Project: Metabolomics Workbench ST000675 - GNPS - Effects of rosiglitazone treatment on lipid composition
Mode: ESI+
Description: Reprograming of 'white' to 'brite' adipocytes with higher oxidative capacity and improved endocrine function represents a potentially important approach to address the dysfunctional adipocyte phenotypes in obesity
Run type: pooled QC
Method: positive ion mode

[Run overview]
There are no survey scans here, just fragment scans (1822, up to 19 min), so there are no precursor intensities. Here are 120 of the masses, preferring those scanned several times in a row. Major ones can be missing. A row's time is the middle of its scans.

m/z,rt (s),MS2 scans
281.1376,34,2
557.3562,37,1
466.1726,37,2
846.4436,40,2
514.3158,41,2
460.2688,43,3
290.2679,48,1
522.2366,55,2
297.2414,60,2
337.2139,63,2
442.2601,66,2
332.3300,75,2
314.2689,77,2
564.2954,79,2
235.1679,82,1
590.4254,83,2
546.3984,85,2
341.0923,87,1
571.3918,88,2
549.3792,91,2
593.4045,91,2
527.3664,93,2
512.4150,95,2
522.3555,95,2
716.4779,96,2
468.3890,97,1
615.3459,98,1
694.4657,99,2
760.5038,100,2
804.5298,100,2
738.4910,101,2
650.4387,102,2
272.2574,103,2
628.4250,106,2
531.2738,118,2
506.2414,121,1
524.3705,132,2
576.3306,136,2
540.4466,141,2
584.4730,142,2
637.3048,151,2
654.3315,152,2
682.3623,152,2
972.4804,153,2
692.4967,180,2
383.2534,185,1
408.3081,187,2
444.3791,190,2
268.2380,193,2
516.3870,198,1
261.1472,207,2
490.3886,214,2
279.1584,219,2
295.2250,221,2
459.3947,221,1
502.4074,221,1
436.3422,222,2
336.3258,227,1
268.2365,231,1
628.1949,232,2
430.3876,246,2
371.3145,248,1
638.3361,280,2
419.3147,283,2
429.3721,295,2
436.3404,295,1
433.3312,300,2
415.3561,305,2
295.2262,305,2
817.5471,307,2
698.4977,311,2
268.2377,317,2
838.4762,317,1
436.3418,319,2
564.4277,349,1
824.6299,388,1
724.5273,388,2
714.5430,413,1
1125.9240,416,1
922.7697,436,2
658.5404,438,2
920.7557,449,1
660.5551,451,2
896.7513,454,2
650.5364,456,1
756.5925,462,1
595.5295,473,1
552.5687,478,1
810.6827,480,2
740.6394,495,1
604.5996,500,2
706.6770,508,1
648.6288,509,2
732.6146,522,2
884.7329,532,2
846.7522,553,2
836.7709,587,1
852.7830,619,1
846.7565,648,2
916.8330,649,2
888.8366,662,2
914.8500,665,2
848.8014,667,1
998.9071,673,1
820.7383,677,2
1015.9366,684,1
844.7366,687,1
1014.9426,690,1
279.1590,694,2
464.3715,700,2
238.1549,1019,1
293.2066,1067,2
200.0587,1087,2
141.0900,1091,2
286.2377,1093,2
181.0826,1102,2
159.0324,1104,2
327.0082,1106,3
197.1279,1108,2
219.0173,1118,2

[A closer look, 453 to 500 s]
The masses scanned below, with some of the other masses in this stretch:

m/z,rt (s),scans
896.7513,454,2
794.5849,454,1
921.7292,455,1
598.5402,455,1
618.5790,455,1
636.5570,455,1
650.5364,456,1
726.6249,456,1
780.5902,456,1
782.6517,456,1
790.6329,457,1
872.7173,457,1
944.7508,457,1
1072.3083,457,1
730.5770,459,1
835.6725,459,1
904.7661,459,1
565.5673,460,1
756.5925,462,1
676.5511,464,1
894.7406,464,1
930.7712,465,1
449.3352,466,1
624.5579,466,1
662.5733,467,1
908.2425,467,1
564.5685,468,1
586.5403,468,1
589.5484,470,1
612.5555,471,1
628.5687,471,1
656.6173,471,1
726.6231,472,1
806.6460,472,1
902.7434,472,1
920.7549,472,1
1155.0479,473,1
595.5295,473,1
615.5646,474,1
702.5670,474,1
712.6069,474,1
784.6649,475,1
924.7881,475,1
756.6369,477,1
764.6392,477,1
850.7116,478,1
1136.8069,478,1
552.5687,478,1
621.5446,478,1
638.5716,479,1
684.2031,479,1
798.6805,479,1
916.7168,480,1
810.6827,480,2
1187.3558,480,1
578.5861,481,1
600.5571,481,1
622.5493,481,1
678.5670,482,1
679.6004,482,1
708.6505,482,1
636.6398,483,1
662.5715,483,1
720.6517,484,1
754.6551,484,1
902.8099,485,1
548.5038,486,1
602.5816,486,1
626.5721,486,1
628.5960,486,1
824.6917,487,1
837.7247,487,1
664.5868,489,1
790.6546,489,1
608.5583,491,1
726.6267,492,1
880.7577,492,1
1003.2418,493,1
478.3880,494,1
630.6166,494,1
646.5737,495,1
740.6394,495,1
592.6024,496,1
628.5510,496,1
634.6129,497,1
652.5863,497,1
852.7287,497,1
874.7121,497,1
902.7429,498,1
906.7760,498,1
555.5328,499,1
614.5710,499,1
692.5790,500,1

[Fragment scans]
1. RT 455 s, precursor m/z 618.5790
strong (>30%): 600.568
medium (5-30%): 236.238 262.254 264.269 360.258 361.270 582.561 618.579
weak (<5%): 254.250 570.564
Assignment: Precursor loses H2O to 600.568, 2 H2O to 582.561. A weak lead: Cer 40:3;O2, C40H75NO3, [M+H]+. Confidence 0.56.

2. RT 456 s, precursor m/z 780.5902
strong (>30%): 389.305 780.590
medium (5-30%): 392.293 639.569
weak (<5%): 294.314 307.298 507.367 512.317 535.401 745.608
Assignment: Precursor loses C2H8NO4P to 639.569. A weak lead: PE O-40:5, C45H82NO7P, [M+H]+. Confidence 0.52.

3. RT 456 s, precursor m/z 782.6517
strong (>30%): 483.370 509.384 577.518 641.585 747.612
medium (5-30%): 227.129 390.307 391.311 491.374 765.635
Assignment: Precursor loses H2O + NH3 to 747.612. Ion formula probably C46H88NO8+.

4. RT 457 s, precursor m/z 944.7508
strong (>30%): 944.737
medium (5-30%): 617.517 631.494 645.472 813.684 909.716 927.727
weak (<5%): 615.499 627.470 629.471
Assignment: Precursor loses NH3 to 927.727, H2O + NH3 to 909.716. Ion formula probably C57H102NO9+.

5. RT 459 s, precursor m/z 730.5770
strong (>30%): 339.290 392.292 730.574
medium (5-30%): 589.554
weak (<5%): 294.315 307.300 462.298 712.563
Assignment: A weak lead: PE O-36:2, C41H80NO7P, [M+H]+. Confidence 0.55.

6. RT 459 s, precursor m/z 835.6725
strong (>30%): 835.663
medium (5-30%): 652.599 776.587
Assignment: Ion formula probably C47H93N2NaO6P+.

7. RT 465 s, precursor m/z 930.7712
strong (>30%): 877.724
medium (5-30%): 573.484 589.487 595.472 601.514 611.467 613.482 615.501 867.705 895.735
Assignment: Precursor loses H2O + NH3 to 895.735. Ion formula probably C57H104NO8+.

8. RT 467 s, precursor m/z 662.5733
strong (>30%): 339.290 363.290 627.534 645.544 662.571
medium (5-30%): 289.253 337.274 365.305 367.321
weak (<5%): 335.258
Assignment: [M+NH4]+ of DG 18:1_20:3, C41H72O5 (rule-based lipid annotation).

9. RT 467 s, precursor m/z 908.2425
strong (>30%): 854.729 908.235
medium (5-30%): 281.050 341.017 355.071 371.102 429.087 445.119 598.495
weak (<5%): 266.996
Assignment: Reads as siloxane background ion. A better scan would help confirm this. Confidence 0.93.

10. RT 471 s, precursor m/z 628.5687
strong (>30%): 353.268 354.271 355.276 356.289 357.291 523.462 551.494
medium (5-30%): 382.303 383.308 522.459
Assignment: Ion formula probably C39H75NNaO3+. This ion alone may not settle the call. Much of the strong signal is not assigned to this ion.

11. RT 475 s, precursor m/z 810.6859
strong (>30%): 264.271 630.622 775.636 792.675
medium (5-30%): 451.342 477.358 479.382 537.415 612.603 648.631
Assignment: The fragments point to hexosylceramide: HexCer 18:1;O2/24:1, C48H91NO8, [M+H]+.

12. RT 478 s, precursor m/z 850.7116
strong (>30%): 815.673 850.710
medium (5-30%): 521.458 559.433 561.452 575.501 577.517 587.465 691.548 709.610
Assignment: Precursor loses H2O + NH3 to 815.673. Ion formula probably C51H96NO8+.

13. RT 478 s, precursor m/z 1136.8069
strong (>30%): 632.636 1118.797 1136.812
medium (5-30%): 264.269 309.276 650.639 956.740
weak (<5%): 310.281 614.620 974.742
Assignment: Precursor loses H2O to 1118.797, C6H12O6 to 956.740. Ion C60H114NO18+, likely [M+H]+ of C60H113NO18; structure open. Confidence 0.95. Class: Sphingolipids.
Ranked candidates for C60H113NO18 [M+H]+: CCCCCCCCCCCCCC=CC(O)C(COC1OC(COC2OC(CO)C(OC3OC(CO)C(O)C(O)C3O)C(O)C2O)C(O)C(O)C1O)NC(=O)CCCCCCCCCCCCCCCCCCCCCCC, p=23%; CCCCCCCCCCCCCC=CC(O)C(COC1OC(CO)C(O)C(OC2OC(CO)C(O)C(O)C2O)C1OC1OC(CO)C(O)C(O)C1O)NC(=O)CCCCCCCCCCCCCCCCCCCCCCC, p=12%; CCCCCCCCCCCCCC=CC(O)C(COC1OC(CO)C(OC2OC(CO)C(OC3OC(CO)C(O)C(O)C3O)C(O)C2O)C(O)C1O)NC(=O)CCCCCCCCCCCCCCCCCCCCCCC, p=12%; iGb3Cer d18:1/24:0, CCCCCCCCCCCCCC=CC(O)C(COC1OC(CO)C(OC2OC(CO)C(O)C(OC3OC(CO)C(O)C(O)C3O)C2O)C(O)C1O)NC(=O)CCCCCCCCCCCCCCCCCCCCCCC, p=5%; other, p=48%

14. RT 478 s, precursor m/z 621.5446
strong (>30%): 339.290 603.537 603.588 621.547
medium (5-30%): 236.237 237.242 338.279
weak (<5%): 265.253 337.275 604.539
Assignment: Precursor loses H2O to 603.537. Ion formula probably C39H73O5+.

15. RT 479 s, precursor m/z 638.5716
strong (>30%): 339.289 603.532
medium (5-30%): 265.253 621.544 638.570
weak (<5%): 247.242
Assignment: [M+NH4]+ of DG 18:1_18:1, C39H72O5 (rule-based lipid annotation).

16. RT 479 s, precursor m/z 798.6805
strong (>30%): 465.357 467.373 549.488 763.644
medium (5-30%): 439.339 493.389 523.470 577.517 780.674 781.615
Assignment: Precursor loses H2O to 780.674, H2O + NH3 to 763.644. Ion formula probably C47H92NO8+. A better scan would help confirm this. Confidence 0.88.

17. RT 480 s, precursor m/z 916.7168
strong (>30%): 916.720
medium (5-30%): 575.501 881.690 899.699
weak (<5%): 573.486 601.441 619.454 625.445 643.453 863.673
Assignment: Ion formula probably C55H98NO9+.

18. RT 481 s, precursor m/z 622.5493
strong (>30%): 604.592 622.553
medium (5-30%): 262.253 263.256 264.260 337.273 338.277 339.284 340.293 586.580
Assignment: Ion formula probably C39H73O5+. The selected precursor is its M+1 isotope peak.

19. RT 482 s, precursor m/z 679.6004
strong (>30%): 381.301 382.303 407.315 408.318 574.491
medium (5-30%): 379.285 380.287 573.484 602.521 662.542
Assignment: Ion formula probably C41H79N2O5+. This ion alone may not settle the call.

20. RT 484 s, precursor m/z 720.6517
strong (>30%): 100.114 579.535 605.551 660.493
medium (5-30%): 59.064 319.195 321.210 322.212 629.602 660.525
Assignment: Ion formula probably C45H86NO5+. Confidence 0.72.

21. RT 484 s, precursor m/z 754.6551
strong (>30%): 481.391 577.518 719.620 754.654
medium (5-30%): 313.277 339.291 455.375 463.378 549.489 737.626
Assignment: Precursor loses NH3 to 737.626, H2O + NH3 to 719.620. Ion formula probably C45H88NO7+.

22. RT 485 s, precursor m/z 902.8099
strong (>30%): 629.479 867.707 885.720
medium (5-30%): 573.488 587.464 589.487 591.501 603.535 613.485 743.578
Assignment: Ion formula C57H108NO6+; adduct and structure open. A better scan would help confirm this.

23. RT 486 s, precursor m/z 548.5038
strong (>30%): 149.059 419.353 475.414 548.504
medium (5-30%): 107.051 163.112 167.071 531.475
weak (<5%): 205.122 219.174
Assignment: Precursor loses NH3 to 531.475. Likely Irganox 1076, CCCCCCCCCCCCCCCCCCOC(=O)CCc1cc(C(C)(C)C)c(O)c(C(C)(C)C)c1 or a close isomer (C35H62O3, [M+NH4]+). Confidence 0.87. Class: Fatty Acyls.
Ranked candidates for C35H62O3 [M+NH4]+: Irganox 1076, CCCCCCCCCCCCCCCCCCOC(=O)CCc1cc(C(C)(C)C)c(O)c(C(C)(C)C)c1, p=39%; octadecyl 3-(2,3-ditert-butyl-4-hydroxyphenyl)propanoate, CCCCCCCCCCCCCCCCCCOC(=O)CCc1ccc(O)c(C(C)(C)C)c1C(C)(C)C, p=3%; other, p=58%

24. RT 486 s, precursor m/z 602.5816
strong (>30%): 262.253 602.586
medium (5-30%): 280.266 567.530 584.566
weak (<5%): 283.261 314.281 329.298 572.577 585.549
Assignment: A weak lead: Cer 40:2;O2, C40H77NO3, [M+H-H2O]+. Confidence 0.68.

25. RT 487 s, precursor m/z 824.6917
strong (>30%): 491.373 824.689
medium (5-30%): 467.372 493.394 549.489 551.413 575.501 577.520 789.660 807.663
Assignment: Precursor loses NH3 to 807.663, H2O + NH3 to 789.660. Formula: undetermined. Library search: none.

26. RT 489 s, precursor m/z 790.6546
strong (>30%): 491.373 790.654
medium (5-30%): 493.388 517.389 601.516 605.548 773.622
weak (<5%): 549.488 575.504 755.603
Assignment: Ion formula probably C48H88NO7+.

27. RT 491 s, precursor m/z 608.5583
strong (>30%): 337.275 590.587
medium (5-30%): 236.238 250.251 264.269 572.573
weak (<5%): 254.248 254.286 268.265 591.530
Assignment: Ion formula C38H74NO4+; adduct and structure open.

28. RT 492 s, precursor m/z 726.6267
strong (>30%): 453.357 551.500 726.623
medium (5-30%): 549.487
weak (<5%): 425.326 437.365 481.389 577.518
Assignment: Ion formula probably C43H84NO7+.

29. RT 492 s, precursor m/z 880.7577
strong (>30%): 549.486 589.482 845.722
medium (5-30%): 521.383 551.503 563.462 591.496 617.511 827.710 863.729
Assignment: Precursor loses H2O + NH3 to 845.722. Ion formula probably C53H102NO8+. Confidence 0.89. Class: Glycerolipids.

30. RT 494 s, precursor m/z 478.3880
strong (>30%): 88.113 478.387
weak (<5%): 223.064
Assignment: Ion formula probably C29H52NO4+. Confidence 0.81. Class: Steroids and steroid derivatives. A better scan would help confirm this.

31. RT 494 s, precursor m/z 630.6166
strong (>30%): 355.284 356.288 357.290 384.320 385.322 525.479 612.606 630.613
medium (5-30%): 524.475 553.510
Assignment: Precursor loses H2O to 612.606. Ion formula probably C42H80NO2+. Much of the strong signal is not assigned to this ion.

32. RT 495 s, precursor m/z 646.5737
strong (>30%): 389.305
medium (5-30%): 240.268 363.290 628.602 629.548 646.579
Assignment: Precursor loses NH3 to 629.548. Ion formula probably C41H76NO4+.

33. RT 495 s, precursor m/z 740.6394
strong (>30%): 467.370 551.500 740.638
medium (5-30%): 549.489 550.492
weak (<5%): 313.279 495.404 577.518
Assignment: Ion formula probably C44H86NO7+.

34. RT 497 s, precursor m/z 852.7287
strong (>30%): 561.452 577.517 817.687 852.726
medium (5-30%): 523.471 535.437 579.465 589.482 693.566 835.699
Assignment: Precursor loses NH3 to 835.699. Ion formula probably C51H98NO8+. Confidence 0.86. Class: Glycerolipids.

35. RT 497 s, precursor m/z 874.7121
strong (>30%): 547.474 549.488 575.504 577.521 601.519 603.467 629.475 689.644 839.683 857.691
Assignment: Precursor loses NH3 to 857.691. Ion formula C53H96NO8+; adduct and structure open. Confidence 0.90. Class: Glycerolipids. A better scan would help confirm this.

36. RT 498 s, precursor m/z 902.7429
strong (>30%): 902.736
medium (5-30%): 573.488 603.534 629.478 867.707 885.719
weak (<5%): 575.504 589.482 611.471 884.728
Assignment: Precursor loses NH3 to 885.719, H2O + NH3 to 867.707. Formula: undetermined. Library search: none.

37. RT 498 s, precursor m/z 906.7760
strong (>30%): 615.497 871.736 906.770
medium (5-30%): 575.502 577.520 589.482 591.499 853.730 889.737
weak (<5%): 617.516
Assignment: Precursor loses H2O + NH3 to 871.736. Ion formula C55H104NO8+; adduct and structure open. Confidence 0.97. Class: Glycerolipids.

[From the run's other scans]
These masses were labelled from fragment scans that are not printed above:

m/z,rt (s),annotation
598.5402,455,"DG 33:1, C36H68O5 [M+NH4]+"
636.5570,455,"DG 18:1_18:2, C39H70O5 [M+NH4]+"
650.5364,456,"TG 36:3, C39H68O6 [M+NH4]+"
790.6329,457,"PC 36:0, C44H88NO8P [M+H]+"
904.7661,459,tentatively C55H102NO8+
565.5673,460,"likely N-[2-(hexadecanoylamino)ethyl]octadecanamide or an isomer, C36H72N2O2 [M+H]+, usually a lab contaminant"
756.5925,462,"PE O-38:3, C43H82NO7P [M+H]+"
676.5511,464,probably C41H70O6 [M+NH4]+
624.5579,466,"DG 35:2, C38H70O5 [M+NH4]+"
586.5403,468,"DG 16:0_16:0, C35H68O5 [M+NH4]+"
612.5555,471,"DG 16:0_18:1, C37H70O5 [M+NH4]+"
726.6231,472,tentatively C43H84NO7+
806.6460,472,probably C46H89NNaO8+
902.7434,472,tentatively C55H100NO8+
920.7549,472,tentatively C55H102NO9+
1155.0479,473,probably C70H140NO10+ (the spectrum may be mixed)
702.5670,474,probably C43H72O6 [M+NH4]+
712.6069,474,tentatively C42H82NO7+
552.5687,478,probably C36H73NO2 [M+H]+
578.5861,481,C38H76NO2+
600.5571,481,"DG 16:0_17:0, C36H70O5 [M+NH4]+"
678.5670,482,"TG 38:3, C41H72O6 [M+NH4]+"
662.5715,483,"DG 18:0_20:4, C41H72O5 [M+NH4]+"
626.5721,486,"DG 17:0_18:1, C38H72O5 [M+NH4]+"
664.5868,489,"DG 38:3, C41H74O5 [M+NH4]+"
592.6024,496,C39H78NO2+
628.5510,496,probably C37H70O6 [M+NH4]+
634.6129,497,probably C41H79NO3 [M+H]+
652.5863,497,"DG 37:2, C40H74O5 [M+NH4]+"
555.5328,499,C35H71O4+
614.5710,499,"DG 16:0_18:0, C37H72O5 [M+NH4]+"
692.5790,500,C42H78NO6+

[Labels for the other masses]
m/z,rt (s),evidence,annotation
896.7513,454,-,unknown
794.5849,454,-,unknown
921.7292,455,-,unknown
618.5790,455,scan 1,"tentatively Cer 40:3;O2, C40H75NO3 [M+H]+"
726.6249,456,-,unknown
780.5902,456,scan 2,"tentatively PE O-40:5, C45H82NO7P [M+H]+"
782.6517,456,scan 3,tentatively C46H88NO8+
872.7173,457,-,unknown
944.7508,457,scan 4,tentatively C57H102NO9+
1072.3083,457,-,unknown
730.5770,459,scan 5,"tentatively PE O-36:2, C41H80NO7P [M+H]+"
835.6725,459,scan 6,tentatively C47H93N2NaO6P+
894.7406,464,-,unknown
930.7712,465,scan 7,tentatively C57H104NO8+
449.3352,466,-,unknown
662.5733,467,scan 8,"DG 18:1_20:3, C41H72O5 [M+NH4]+"
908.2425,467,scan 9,probably a siloxane background ion
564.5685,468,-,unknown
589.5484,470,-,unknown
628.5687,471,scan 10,tentatively C39H75NNaO3+ (the spectrum may be mixed)
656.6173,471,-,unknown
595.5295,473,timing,probably [M+H]+ of the molecule that gives 612.5555 (DG 16:0_18:1)
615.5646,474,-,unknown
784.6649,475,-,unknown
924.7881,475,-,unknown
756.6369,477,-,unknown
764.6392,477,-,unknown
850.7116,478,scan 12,tentatively C51H96NO8+
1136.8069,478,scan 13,probably C60H113NO18 [M+H]+
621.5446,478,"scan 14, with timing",probably [M+H]+ of the molecule that gives 638.5716 (DG 18:1_18:1)
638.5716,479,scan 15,"DG 18:1_18:1, C39H72O5 [M+NH4]+"
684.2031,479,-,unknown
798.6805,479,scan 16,tentatively C47H92NO8+
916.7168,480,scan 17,tentatively C55H98NO9+
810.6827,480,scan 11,"HexCer 18:1;O2/24:1, C48H91NO8 [M+H]+"
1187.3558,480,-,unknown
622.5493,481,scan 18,perhaps an isotope peak of C39H73O5+
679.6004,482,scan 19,tentatively C41H79N2O5+
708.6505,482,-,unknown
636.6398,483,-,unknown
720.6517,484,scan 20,tentatively C45H86NO5+
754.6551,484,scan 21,tentatively C45H88NO7+
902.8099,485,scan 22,probably C57H108NO6+
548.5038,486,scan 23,"likely Irganox 1076 or an isomer, C35H62O3 [M+NH4]+, usually a lab contaminant"
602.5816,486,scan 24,"tentatively Cer 40:2;O2, C40H77NO3 [M+H-H2O]+"
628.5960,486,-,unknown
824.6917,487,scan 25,unknown
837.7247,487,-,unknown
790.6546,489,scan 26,tentatively C48H88NO7+
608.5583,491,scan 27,probably C38H74NO4+
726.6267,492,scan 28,tentatively C43H84NO7+
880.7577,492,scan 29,tentatively C53H102NO8+
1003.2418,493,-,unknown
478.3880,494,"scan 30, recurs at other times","tentatively C29H52NO4+ (perhaps background, or a peak's tail)"
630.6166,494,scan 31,tentatively C42H80NO2+ (the spectrum may be mixed)
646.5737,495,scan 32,tentatively C41H76NO4+
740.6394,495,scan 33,tentatively C44H86NO7+
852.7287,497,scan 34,tentatively C51H98NO8+
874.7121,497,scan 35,probably C53H96NO8+
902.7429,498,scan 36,unknown
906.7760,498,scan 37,C55H104NO8+

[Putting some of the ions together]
- At 471 s, 2 masses probably come from one molecule, DG 16:0_18:1 (C37H70O5): 612.5555 [M+NH4]+ and 595.5295 [M+H]+.
- At 479 s, 2 masses probably come from one molecule, DG 18:1_18:1 (C39H72O5): 638.5716 [M+NH4]+ and 621.5446 [M+H]+.